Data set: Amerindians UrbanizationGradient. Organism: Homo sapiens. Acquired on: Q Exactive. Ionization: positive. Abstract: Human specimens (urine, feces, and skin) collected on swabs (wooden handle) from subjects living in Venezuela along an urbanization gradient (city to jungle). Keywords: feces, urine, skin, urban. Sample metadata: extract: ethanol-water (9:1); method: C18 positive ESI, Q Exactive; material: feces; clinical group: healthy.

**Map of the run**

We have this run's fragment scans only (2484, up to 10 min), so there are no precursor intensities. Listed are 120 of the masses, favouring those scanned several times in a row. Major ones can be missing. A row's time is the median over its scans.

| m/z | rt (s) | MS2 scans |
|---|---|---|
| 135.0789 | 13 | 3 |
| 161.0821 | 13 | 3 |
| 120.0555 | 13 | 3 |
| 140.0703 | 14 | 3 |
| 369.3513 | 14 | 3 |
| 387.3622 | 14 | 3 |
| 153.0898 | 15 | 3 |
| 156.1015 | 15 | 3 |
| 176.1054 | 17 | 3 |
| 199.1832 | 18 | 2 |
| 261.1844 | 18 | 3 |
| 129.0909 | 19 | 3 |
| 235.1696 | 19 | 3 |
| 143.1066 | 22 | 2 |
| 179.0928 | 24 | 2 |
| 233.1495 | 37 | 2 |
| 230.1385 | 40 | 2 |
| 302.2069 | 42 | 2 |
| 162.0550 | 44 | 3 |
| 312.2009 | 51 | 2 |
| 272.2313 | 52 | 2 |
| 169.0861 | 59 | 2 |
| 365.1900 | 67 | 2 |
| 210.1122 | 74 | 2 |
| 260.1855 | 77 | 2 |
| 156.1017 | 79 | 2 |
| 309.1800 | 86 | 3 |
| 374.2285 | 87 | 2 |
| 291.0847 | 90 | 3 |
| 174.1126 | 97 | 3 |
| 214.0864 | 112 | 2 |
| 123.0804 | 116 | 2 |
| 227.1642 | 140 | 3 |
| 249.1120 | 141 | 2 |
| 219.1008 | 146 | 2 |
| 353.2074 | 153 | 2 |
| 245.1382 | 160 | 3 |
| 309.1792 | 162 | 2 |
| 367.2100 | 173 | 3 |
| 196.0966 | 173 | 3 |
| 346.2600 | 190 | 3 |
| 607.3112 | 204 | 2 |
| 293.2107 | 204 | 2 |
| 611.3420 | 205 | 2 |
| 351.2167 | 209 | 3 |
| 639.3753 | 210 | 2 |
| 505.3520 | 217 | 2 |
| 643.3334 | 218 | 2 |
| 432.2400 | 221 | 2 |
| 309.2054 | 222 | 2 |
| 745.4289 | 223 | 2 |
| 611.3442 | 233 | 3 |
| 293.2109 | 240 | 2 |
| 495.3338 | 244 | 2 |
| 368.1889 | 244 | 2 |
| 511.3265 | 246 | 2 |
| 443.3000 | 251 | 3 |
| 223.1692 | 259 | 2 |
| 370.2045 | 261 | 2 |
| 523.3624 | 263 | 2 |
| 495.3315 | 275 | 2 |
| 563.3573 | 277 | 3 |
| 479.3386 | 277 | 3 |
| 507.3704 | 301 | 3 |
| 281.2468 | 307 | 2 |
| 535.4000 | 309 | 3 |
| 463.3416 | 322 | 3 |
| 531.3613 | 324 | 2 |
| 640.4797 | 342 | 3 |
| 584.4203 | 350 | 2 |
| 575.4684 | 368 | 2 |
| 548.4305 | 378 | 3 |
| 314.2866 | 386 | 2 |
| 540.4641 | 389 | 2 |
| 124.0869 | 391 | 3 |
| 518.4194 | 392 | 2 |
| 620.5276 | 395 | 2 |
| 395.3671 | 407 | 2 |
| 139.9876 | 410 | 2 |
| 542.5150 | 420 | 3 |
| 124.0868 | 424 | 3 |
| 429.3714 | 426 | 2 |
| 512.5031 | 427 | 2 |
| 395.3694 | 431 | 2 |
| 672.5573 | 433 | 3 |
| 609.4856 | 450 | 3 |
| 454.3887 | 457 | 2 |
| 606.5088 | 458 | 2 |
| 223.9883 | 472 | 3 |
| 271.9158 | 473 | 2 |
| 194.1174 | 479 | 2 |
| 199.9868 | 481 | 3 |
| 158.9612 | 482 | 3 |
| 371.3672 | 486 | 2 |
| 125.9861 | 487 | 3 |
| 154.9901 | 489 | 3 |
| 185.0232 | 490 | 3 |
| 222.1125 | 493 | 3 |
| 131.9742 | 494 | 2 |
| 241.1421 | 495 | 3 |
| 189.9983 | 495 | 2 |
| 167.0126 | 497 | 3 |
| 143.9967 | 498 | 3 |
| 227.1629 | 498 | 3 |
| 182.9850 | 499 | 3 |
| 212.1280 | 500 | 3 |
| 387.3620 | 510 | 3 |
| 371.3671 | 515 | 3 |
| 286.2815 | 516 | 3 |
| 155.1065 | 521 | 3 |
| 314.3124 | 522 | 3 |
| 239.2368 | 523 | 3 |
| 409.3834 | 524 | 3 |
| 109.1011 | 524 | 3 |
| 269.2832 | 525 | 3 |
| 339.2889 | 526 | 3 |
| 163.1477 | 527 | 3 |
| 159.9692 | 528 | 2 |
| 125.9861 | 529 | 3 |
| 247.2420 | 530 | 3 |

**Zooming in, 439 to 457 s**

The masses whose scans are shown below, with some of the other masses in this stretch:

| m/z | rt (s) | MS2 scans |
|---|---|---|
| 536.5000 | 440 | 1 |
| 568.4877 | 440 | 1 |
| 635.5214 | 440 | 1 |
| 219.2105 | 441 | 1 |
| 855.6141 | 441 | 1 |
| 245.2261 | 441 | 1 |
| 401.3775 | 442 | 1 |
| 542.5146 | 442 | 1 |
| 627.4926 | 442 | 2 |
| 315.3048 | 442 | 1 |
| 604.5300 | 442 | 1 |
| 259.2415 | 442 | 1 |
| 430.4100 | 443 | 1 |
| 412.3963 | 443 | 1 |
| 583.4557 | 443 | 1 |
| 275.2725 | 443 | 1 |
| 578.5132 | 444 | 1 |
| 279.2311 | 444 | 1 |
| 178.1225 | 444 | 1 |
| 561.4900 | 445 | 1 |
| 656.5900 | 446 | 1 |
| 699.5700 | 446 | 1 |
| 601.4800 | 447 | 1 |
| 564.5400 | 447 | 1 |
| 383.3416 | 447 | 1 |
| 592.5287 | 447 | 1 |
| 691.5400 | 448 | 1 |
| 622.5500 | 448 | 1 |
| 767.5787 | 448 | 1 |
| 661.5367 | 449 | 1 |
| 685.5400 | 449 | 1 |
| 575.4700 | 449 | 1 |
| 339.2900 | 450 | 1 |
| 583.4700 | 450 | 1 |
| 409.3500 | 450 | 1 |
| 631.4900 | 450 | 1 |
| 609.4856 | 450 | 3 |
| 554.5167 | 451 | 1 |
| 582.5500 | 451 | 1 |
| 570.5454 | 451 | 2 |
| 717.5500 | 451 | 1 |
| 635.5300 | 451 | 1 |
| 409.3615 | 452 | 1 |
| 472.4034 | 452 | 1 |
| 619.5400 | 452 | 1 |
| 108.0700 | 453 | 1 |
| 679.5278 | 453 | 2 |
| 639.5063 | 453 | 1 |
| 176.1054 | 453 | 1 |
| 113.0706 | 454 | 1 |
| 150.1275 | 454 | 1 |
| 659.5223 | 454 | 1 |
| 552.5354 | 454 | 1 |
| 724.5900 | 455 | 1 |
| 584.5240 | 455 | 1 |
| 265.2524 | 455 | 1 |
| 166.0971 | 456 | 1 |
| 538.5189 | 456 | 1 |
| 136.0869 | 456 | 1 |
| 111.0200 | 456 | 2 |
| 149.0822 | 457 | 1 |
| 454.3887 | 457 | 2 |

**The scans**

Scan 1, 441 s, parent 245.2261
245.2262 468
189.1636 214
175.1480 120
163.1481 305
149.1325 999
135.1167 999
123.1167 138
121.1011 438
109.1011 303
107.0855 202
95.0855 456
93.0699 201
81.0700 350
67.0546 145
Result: The ion is C18H29+.
Peak assignments: m/z 245.2262 C18H29+ (precursor); m/z 189.1636 C14H21+ loss of C4H8; m/z 175.1480 C13H19+ loss of C5H10; m/z 163.1481 C12H19+ loss of C6H10; m/z 149.1325 C11H17+ loss of C7H12; m/z 123.1167 C9H15+; m/z 109.1011 C8H13+; m/z 107.0855 C8H11+; m/z 95.0855 C7H11+; m/z 93.0699 C7H9+; m/z 81.0700 C6H9+; m/z 67.0546 C5H7+

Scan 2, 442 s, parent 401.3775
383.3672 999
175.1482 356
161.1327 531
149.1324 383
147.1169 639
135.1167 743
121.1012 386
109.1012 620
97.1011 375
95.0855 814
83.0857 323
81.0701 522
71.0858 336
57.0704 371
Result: Likely formula C28H48O ([M+H]+, ion C28H49O+). Likely class: Steroids and steroid derivatives.
Peak assignments: m/z 383.3672 C28H47+ loss of H2O; m/z 175.1482 C13H19+; m/z 161.1327 C12H17+; m/z 149.1324 C11H17+; m/z 147.1169 C11H15+; m/z 109.1012 C8H13+; m/z 97.1011 C7H13+; m/z 95.0855 C7H11+; m/z 83.0857 C6H11+; m/z 81.0701 C6H9+; m/z 71.0858 C5H11+; m/z 57.0704 C4H9+
Structure candidates for C28H48O [M+H]+, most likely first: CC1=C(CCC2=CCCC3(C)C2CCC3C(C)CCC(C)C(C)C)CC(O)CC1 (0.04); Fungisterol, CC(C)C(C)CCC(C)C1CCC2C3=CCC4CC(O)CCC4(C)C3CCC21C (0.03); CC(C)C(C)CCC(C)C1CCC2C3=CCC4CCCC(O)C4(C)C3CCC21C (0.03); other (0.90)

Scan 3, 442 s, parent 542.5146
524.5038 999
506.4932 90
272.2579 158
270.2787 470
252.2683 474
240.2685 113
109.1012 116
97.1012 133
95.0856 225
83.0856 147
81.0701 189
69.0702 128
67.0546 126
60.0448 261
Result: Likely formula C33H67NO4 ([M+H]+, ion C33H68NO4+). Likely class: Sphingolipids.
Peak assignments: m/z 524.5038 C33H66NO3+ loss of H2O; m/z 506.4932 C33H64NO2+ loss of 2 H2O; m/z 272.2579 C16H34NO2+; m/z 270.2787 C17H36NO+; m/z 252.2683 C17H34N+; m/z 240.2685 C16H34N+; m/z 109.1012 C8H13+; m/z 97.1012 C7H13+; m/z 95.0856 C7H11+; m/z 83.0856 C6H11+; m/z 81.0701 C6H9+; m/z 69.0702 C5H9+; m/z 67.0546 C5H7+; m/z 60.0448 C2H6NO+

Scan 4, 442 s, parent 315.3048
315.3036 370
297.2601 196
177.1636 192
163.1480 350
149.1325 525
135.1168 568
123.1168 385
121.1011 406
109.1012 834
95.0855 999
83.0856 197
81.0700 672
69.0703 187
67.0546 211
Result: The ion is C23H39+.
Peak assignments: m/z 315.3036 C23H39+ (precursor); m/z 177.1636 C13H21+; m/z 163.1480 C12H19+; m/z 149.1325 C11H17+; m/z 123.1168 C9H15+; m/z 109.1012 C8H13+; m/z 95.0855 C7H11+; m/z 83.0856 C6H11+; m/z 81.0700 C6H9+; m/z 69.0703 C5H9+; m/z 67.0546 C5H7+

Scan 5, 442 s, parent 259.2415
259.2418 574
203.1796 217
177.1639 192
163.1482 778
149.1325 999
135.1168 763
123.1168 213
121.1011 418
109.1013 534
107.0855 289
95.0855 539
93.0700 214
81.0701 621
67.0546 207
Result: The ion is C19H31+.
Peak assignments: m/z 259.2418 C19H31+ (precursor); m/z 203.1796 C15H23+ loss of C4H8; m/z 177.1639 C13H21+ loss of C6H10; m/z 163.1482 C12H19+ loss of C7H12; m/z 149.1325 C11H17+; m/z 123.1168 C9H15+; m/z 109.1013 C8H13+; m/z 107.0855 C8H11+; m/z 95.0855 C7H11+; m/z 93.0700 C7H9+; m/z 81.0701 C6H9+; m/z 67.0546 C5H7+

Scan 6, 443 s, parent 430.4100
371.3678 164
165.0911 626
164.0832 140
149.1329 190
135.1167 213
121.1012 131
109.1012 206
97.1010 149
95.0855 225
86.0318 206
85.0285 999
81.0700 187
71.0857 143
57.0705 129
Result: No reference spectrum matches. No confident formula. Small ions: 149.1329 C11H17+, 109.1012 C8H13+, 97.1010 C7H13+, 95.0855 C7H11+, 85.0285 C4H5O2+, 81.0700 C6H9+, 71.0857 C5H11+, 57.0705 C4H9+.

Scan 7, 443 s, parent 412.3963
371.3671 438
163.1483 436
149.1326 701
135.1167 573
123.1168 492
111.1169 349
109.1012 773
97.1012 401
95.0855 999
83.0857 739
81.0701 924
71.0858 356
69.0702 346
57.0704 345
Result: Ion formula probably C29H50N+. Likely class: Steroids and steroid derivatives.
Peak assignments: m/z 371.3671 C27H47+ loss of C2H3N; m/z 163.1483 C12H19+; m/z 149.1326 C11H17+; m/z 123.1168 C9H15+; m/z 111.1169 C8H15+; m/z 109.1012 C8H13+; m/z 97.1012 C7H13+; m/z 95.0855 C7H11+; m/z 83.0857 C6H11+; m/z 81.0701 C6H9+; m/z 71.0858 C5H11+; m/z 69.0702 C5H9+; m/z 57.0704 C4H9+

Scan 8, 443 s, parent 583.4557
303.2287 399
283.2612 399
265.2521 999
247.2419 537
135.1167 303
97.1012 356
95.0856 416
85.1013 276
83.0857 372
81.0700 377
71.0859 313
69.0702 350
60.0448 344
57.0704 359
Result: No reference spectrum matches. No confident formula. Small ions: 97.1012 C7H13+, 95.0856 C7H11+, 85.1013 C6H13+, 83.0857 C6H11+, 81.0700 C6H9+, 71.0859 C5H11+, 69.0702 C5H9+, 60.0448 C2H6NO+, 57.0704 C4H9+.

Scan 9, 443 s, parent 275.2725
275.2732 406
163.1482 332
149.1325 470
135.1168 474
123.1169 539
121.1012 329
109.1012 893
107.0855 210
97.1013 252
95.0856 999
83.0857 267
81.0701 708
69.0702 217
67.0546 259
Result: The ion is C20H35+.
Peak assignments: m/z 275.2732 C20H35+ (precursor); m/z 163.1482 C12H19+; m/z 149.1325 C11H17+; m/z 123.1169 C9H15+; m/z 109.1012 C8H13+; m/z 107.0855 C8H11+; m/z 97.1013 C7H13+; m/z 95.0856 C7H11+; m/z 83.0857 C6H11+; m/z 81.0701 C6H9+; m/z 69.0702 C5H9+; m/z 67.0546 C5H7+
Structure candidates for C20H36O [M+H-H2O]+, most likely first: icosa-9,11,14-trien-8-ol, CCCCCC=CCC=CC=CC(O)CCCCCCC (0.06); 6R,7S-Epoxy-3Z,9Z-eicosadiene, CCC=CCC1OC1CC=CCCCCCCCCCC (0.04); other (0.90)

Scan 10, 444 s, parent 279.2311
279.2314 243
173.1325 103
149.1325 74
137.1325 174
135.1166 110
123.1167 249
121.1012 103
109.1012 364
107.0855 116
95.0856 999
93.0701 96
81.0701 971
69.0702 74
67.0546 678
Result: The ion is C18H31O2+. Likely class: Fatty Acyls.
Peak assignments: m/z 279.2314 C18H31O2+ (precursor); m/z 149.1325 C11H17+; m/z 137.1325 C10H17+; m/z 123.1167 C9H15+; m/z 109.1012 C8H13+; m/z 107.0855 C8H11+; m/z 95.0856 C7H11+; m/z 93.0701 C7H9+; m/z 81.0701 C6H9+; m/z 69.0702 C5H9+; m/z 67.0546 C5H7+

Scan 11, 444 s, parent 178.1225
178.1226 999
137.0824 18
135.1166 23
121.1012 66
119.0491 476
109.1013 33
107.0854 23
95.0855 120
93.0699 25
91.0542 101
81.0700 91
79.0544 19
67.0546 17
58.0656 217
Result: The ion is C11H16NO+.
Peak assignments: m/z 178.1226 C11H16NO+ (precursor); m/z 119.0491 C8H7O+ loss of C3H9N; m/z 109.1013 C8H13+ loss of C3H3NO; m/z 107.0854 C8H11+ loss of C3H5NO; m/z 95.0855 C7H11+ loss of C4H5NO; m/z 93.0699 C7H9+ loss of C4H7NO; m/z 91.0542 C7H7+ loss of C4H9NO; m/z 81.0700 C6H9+ loss of C5H7NO; m/z 79.0544 C6H7+ loss of C5H9NO; m/z 58.0656 C3H8N+
Structure candidates for C11H16NO [M]+, most likely first: (2-formylphenyl)methyl-trimethylazanium, C[N+](C)(C)Cc1ccccc1C=O (0.16); trimethyl(phenacyl)azanium, C[N+](C)(C)CC(=O)c1ccccc1 (0.09); (3-formylphenyl)methyl-trimethylazanium, C[N+](C)(C)Cc1cccc(C=O)c1 (0.06); other (0.69)

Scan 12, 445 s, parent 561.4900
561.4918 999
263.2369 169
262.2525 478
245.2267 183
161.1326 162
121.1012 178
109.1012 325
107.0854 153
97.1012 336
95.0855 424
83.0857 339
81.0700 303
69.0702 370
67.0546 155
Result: The ion is C36H65O4+.
Peak assignments: m/z 561.4918 C36H65O4+ (precursor); m/z 263.2369 C18H31O+; m/z 245.2267 C18H29+; m/z 161.1326 C12H17+; m/z 109.1012 C8H13+; m/z 107.0854 C8H11+; m/z 97.1012 C7H13+; m/z 95.0855 C7H11+; m/z 83.0857 C6H11+; m/z 81.0700 C6H9+; m/z 69.0702 C5H9+; m/z 67.0546 C5H7+

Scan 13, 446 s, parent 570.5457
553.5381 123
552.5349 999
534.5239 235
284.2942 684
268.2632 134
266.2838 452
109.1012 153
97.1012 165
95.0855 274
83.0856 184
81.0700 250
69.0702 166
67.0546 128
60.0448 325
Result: Likely formula C35H71NO4 ([M+H]+, ion C35H72NO4+). Likely class: Sphingolipids.
Peak assignments: m/z 552.5349 C35H70NO3+ loss of H2O; m/z 534.5239 C35H68NO2+ loss of 2 H2O; m/z 284.2942 C18H38NO+; m/z 268.2632 C17H34NO+; m/z 266.2838 C18H36N+; m/z 109.1012 C8H13+; m/z 97.1012 C7H13+; m/z 95.0855 C7H11+; m/z 83.0856 C6H11+; m/z 81.0700 C6H9+; m/z 69.0702 C5H9+; m/z 67.0546 C5H7+; m/z 60.0448 C2H6NO+

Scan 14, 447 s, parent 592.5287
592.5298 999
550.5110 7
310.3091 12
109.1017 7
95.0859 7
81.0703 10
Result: Comes out with scan 13, and the two masses fit one molecule, C35H71NO4, as [M+H]+ there and [M+Na]+ here. Probably Cer 35:0;O3, C35H71NO4, as [M+Na]+. This ion alone may not settle the call.
Peak assignments: m/z 592.5298 C35H71NNaO4+ (precursor); m/z 310.3091 C20H40NO+; m/z 109.1017 C8H13+; m/z 95.0859 C7H11+; m/z 81.0703 C6H9+

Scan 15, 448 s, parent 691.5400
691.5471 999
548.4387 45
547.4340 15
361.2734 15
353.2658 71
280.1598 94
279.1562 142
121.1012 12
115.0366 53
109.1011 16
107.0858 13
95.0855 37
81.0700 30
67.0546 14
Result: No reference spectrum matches. No confident formula. Small ions: 109.1011 C8H13+, 107.0858 C8H11+, 95.0855 C7H11+, 81.0700 C6H9+, 67.0546 C5H7+.

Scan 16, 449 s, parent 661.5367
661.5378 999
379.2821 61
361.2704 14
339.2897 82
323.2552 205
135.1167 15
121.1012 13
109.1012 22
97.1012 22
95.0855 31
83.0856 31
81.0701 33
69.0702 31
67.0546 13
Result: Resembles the [M+Na]+ spectrum of DG 36:2 (m/z 643.5272); the precursor differs by +H2O. That gives C39H74NaO6+. Treat the relationship as a lead only.
Peak assignments: m/z 661.5378 C39H74NaO6+ (precursor); m/z 361.2704 C21H38NaO3+; m/z 323.2552 C18H36NaO3+; m/z 109.1012 C8H13+; m/z 97.1012 C7H13+; m/z 95.0855 C7H11+; m/z 83.0856 C6H11+; m/z 81.0701 C6H9+; m/z 69.0702 C5H9+; m/z 67.0546 C5H7+

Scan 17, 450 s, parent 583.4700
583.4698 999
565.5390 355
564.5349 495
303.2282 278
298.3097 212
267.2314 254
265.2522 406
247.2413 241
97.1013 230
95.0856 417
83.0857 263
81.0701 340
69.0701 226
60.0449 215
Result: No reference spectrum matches. No confident formula. Small ions: 97.1013 C7H13+, 95.0856 C7H11+, 83.0857 C6H11+, 81.0701 C6H9+, 69.0701 C5H9+, 60.0449 C2H6NO+.

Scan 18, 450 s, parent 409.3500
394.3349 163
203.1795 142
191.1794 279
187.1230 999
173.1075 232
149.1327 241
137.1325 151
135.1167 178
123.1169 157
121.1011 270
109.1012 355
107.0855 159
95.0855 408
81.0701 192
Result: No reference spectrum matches. No confident formula. Small ions: 149.1327 C11H17+, 137.1325 C10H17+, 123.1169 C9H15+, 109.1012 C8H13+, 107.0855 C8H11+, 95.0855 C7H11+, 81.0701 C6H9+.

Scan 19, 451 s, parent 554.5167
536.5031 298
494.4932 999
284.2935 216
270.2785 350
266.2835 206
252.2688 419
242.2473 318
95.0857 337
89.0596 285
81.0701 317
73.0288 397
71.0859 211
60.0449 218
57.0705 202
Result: Likely formula C34H67NO4 ([M+H]+, ion C34H68NO4+).
Peak assignments: m/z 536.5031 C34H66NO3+ loss of H2O; m/z 494.4932 C32H64NO2+ loss of C2H4O2; m/z 284.2935 C18H38NO+; m/z 270.2785 C17H36NO+; m/z 266.2835 C18H36N+; m/z 252.2688 C17H34N+; m/z 242.2473 C15H32NO+; m/z 95.0857 C7H11+; m/z 81.0701 C6H9+; m/z 73.0288 C3H5O2+; m/z 71.0859 C5H11+; m/z 60.0449 C2H6NO+; m/z 57.0705 C4H9+

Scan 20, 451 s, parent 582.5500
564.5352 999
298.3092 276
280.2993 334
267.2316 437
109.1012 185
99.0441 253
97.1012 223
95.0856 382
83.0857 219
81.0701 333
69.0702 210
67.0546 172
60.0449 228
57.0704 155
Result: Ion formula probably C36H72NO4+. Likely class: Fatty Acyls. A better scan would help confirm this.
Peak assignments: m/z 564.5352 C36H70NO3+ loss of H2O; m/z 298.3092 C19H40NO+; m/z 280.2993 C19H38N+; m/z 267.2316 C17H31O2+; m/z 109.1012 C8H13+; m/z 99.0441 C5H7O2+; m/z 97.1012 C7H13+; m/z 95.0856 C7H11+; m/z 83.0857 C6H11+; m/z 81.0701 C6H9+; m/z 69.0702 C5H9+; m/z 67.0546 C5H7+; m/z 57.0704 C4H9+

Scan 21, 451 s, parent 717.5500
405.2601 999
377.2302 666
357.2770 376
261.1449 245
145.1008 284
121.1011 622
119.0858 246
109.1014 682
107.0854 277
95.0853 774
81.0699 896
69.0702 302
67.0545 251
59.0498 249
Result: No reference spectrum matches. Ranked ion formulas (unconfirmed): C39H78N2O7P+, score 0.08. Small ions: 145.1008 C11H13+, 119.0858 C9H11+, 109.1014 C8H13+, 107.0854 C8H11+, 95.0853 C7H11+, 81.0699 C6H9+, 69.0702 C5H9+, 67.0545 C5H7+, 59.0498 C3H7O+.

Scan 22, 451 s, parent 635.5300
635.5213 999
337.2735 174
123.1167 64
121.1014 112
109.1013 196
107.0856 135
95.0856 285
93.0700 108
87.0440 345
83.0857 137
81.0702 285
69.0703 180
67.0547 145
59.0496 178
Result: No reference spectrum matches. No confident formula. Small ions: 123.1167 C9H15+, 109.1013 C8H13+, 107.0856 C8H11+, 95.0856 C7H11+, 93.0700 C7H9+, 87.0440 C4H7O2+, 83.0857 C6H11+, 81.0702 C6H9+, 69.0703 C5H9+, 67.0547 C5H7+, 59.0496 C3H7O+.

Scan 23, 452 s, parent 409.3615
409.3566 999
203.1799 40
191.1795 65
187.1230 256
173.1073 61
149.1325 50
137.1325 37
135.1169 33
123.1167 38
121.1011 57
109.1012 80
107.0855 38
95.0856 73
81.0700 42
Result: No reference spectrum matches. No confident formula. Small ions: 149.1325 C11H17+, 137.1325 C10H17+, 123.1167 C9H15+, 109.1012 C8H13+, 107.0855 C8H11+, 95.0856 C7H11+, 81.0700 C6H9+.

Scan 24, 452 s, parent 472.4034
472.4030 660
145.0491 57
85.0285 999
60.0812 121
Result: Tentatively the lipid CAR 20:0;O (C27H53NO5, [M+H]+).
Peak assignments: m/z 472.4030 C27H54NO5+ (precursor); m/z 145.0491 C6H9O4+; m/z 85.0285 C4H5O2+; m/z 60.0812 C3H10N+

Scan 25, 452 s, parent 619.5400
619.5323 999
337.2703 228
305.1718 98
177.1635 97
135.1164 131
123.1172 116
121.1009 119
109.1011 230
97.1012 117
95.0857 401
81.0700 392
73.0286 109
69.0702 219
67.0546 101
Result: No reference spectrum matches. No confident formula. Small ions: 123.1172 C9H15+, 109.1011 C8H13+, 97.1012 C7H13+, 95.0857 C7H11+, 81.0700 C6H9+, 73.0286 C3H5O2+, 69.0702 C5H9+, 67.0546 C5H7+.

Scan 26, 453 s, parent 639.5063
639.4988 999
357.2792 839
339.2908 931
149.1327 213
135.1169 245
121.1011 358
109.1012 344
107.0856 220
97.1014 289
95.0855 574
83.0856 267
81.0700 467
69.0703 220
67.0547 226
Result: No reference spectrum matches. No confident formula. Small ions: 149.1327 C11H17+, 109.1012 C8H13+, 107.0856 C8H11+, 97.1014 C7H13+, 95.0855 C7H11+, 83.0856 C6H11+, 81.0700 C6H9+, 69.0703 C5H9+, 67.0547 C5H7+.

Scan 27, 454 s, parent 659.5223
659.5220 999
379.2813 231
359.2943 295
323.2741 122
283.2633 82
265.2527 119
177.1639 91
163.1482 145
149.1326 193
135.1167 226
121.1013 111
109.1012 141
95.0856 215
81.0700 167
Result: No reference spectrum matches. Ranked ion formulas (unconfirmed): C39H72NaO6+, score 0.09. Small ions: 163.1482 C12H19+, 149.1326 C11H17+, 109.1012 C8H13+, 95.0856 C7H11+, 81.0700 C6H9+.

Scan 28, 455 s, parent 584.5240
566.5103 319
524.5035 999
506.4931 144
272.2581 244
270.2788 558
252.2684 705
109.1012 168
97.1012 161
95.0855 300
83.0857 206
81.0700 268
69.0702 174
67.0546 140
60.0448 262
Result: Likely formula C35H69NO5 ([M+H]+, ion C35H70NO5+).
Peak assignments: m/z 566.5103 C35H68NO4+ loss of H2O; m/z 524.5035 C33H66NO3+ loss of C2H4O2; m/z 506.4931 C33H64NO2+ loss of C2H6O3; m/z 272.2581 C16H34NO2+; m/z 270.2788 C17H36NO+; m/z 252.2684 C17H34N+; m/z 109.1012 C8H13+; m/z 97.1012 C7H13+; m/z 95.0855 C7H11+; m/z 83.0857 C6H11+; m/z 81.0700 C6H9+; m/z 69.0702 C5H9+; m/z 67.0546 C5H7+; m/z 60.0448 C2H6NO+

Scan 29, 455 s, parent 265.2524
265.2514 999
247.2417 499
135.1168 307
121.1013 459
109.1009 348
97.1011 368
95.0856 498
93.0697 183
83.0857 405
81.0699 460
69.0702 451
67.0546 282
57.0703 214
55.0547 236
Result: The ion is C18H33O+. Likely class: Fatty Acyls.
Peak assignments: m/z 265.2514 C18H33O+ (precursor); m/z 247.2417 C18H31+ loss of H2O; m/z 109.1009 C8H13+; m/z 97.1011 C7H13+; m/z 95.0856 C7H11+; m/z 93.0697 C7H9+; m/z 83.0857 C6H11+; m/z 81.0699 C6H9+; m/z 69.0702 C5H9+; m/z 67.0546 C5H7+; m/z 57.0703 C4H9+; m/z 55.0547 C4H7+

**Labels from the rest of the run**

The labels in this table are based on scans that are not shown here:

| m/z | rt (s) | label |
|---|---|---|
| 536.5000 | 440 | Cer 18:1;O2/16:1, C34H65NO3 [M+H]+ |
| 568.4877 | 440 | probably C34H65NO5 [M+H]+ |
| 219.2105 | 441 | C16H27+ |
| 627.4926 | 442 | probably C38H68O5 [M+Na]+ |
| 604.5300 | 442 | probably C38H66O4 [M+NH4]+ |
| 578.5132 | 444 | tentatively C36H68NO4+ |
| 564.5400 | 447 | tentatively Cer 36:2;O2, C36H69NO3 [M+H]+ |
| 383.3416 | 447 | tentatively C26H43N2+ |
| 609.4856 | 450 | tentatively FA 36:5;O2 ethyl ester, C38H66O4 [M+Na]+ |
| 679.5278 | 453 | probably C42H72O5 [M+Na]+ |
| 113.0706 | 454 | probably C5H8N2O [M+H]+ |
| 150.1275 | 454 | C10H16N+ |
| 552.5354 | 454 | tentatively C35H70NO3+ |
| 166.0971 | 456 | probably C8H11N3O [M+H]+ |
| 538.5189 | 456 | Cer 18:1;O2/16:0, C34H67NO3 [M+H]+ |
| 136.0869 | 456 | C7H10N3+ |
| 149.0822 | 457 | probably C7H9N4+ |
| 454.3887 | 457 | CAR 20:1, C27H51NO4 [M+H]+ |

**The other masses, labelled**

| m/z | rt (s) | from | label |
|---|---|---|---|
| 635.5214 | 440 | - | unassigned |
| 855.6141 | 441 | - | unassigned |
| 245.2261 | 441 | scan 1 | C18H29+ |
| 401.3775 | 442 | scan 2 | probably C28H48O [M+H]+ |
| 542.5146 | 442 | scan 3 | probably C33H67NO4 [M+H]+ |
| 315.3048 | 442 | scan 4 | C23H39+ |
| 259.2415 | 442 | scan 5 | C19H31+ |
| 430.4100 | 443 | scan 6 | unassigned |
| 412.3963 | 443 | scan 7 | tentatively C29H50N+ |
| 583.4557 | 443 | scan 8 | unassigned |
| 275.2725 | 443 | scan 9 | C20H35+ |
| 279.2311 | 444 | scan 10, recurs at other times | C18H31O2+ (perhaps background, or a peak's tail) |
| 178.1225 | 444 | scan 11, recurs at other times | C11H16NO+ (perhaps background, or a peak's tail) |
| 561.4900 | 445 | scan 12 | C36H65O4+ |
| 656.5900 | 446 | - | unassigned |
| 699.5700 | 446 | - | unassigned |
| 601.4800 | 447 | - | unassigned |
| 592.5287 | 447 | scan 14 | likely Cer 35:0;O3, C35H71NO4 [M+Na]+ |
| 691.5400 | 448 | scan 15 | unassigned |
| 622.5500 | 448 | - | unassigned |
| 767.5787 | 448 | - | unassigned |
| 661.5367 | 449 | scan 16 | C39H74NaO6+ |
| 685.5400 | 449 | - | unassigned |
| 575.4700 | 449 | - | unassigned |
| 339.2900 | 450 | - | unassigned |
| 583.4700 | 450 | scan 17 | unassigned |
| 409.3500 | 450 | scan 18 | unassigned |
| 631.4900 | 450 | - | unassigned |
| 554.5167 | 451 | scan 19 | probably C34H67NO4 [M+H]+ |
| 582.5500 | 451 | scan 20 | tentatively C36H72NO4+ |
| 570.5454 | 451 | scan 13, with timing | probably [M+H]+ of the molecule that gives 592.5287 (likely Cer 35:0;O3) |
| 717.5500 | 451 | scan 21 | unassigned |
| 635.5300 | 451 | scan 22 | unassigned |
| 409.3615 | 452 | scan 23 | unassigned |
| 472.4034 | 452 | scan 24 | tentatively CAR 20:0;O, C27H53NO5 [M+H]+ |
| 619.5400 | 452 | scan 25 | unassigned |
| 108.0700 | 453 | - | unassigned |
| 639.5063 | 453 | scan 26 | unassigned |
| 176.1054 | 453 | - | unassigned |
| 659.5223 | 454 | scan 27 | unassigned |
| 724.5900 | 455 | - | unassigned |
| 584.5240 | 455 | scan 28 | probably C35H69NO5 [M+H]+ |
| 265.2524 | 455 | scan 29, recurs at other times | C18H33O+ (perhaps background, or a peak's tail) |
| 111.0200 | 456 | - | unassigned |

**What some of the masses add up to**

- At 447 s, 2 masses probably come from one molecule, likely Cer 35:0;O3 (C35H71NO4): 592.5287 [M+Na]+ and 570.5454 [M+H]+.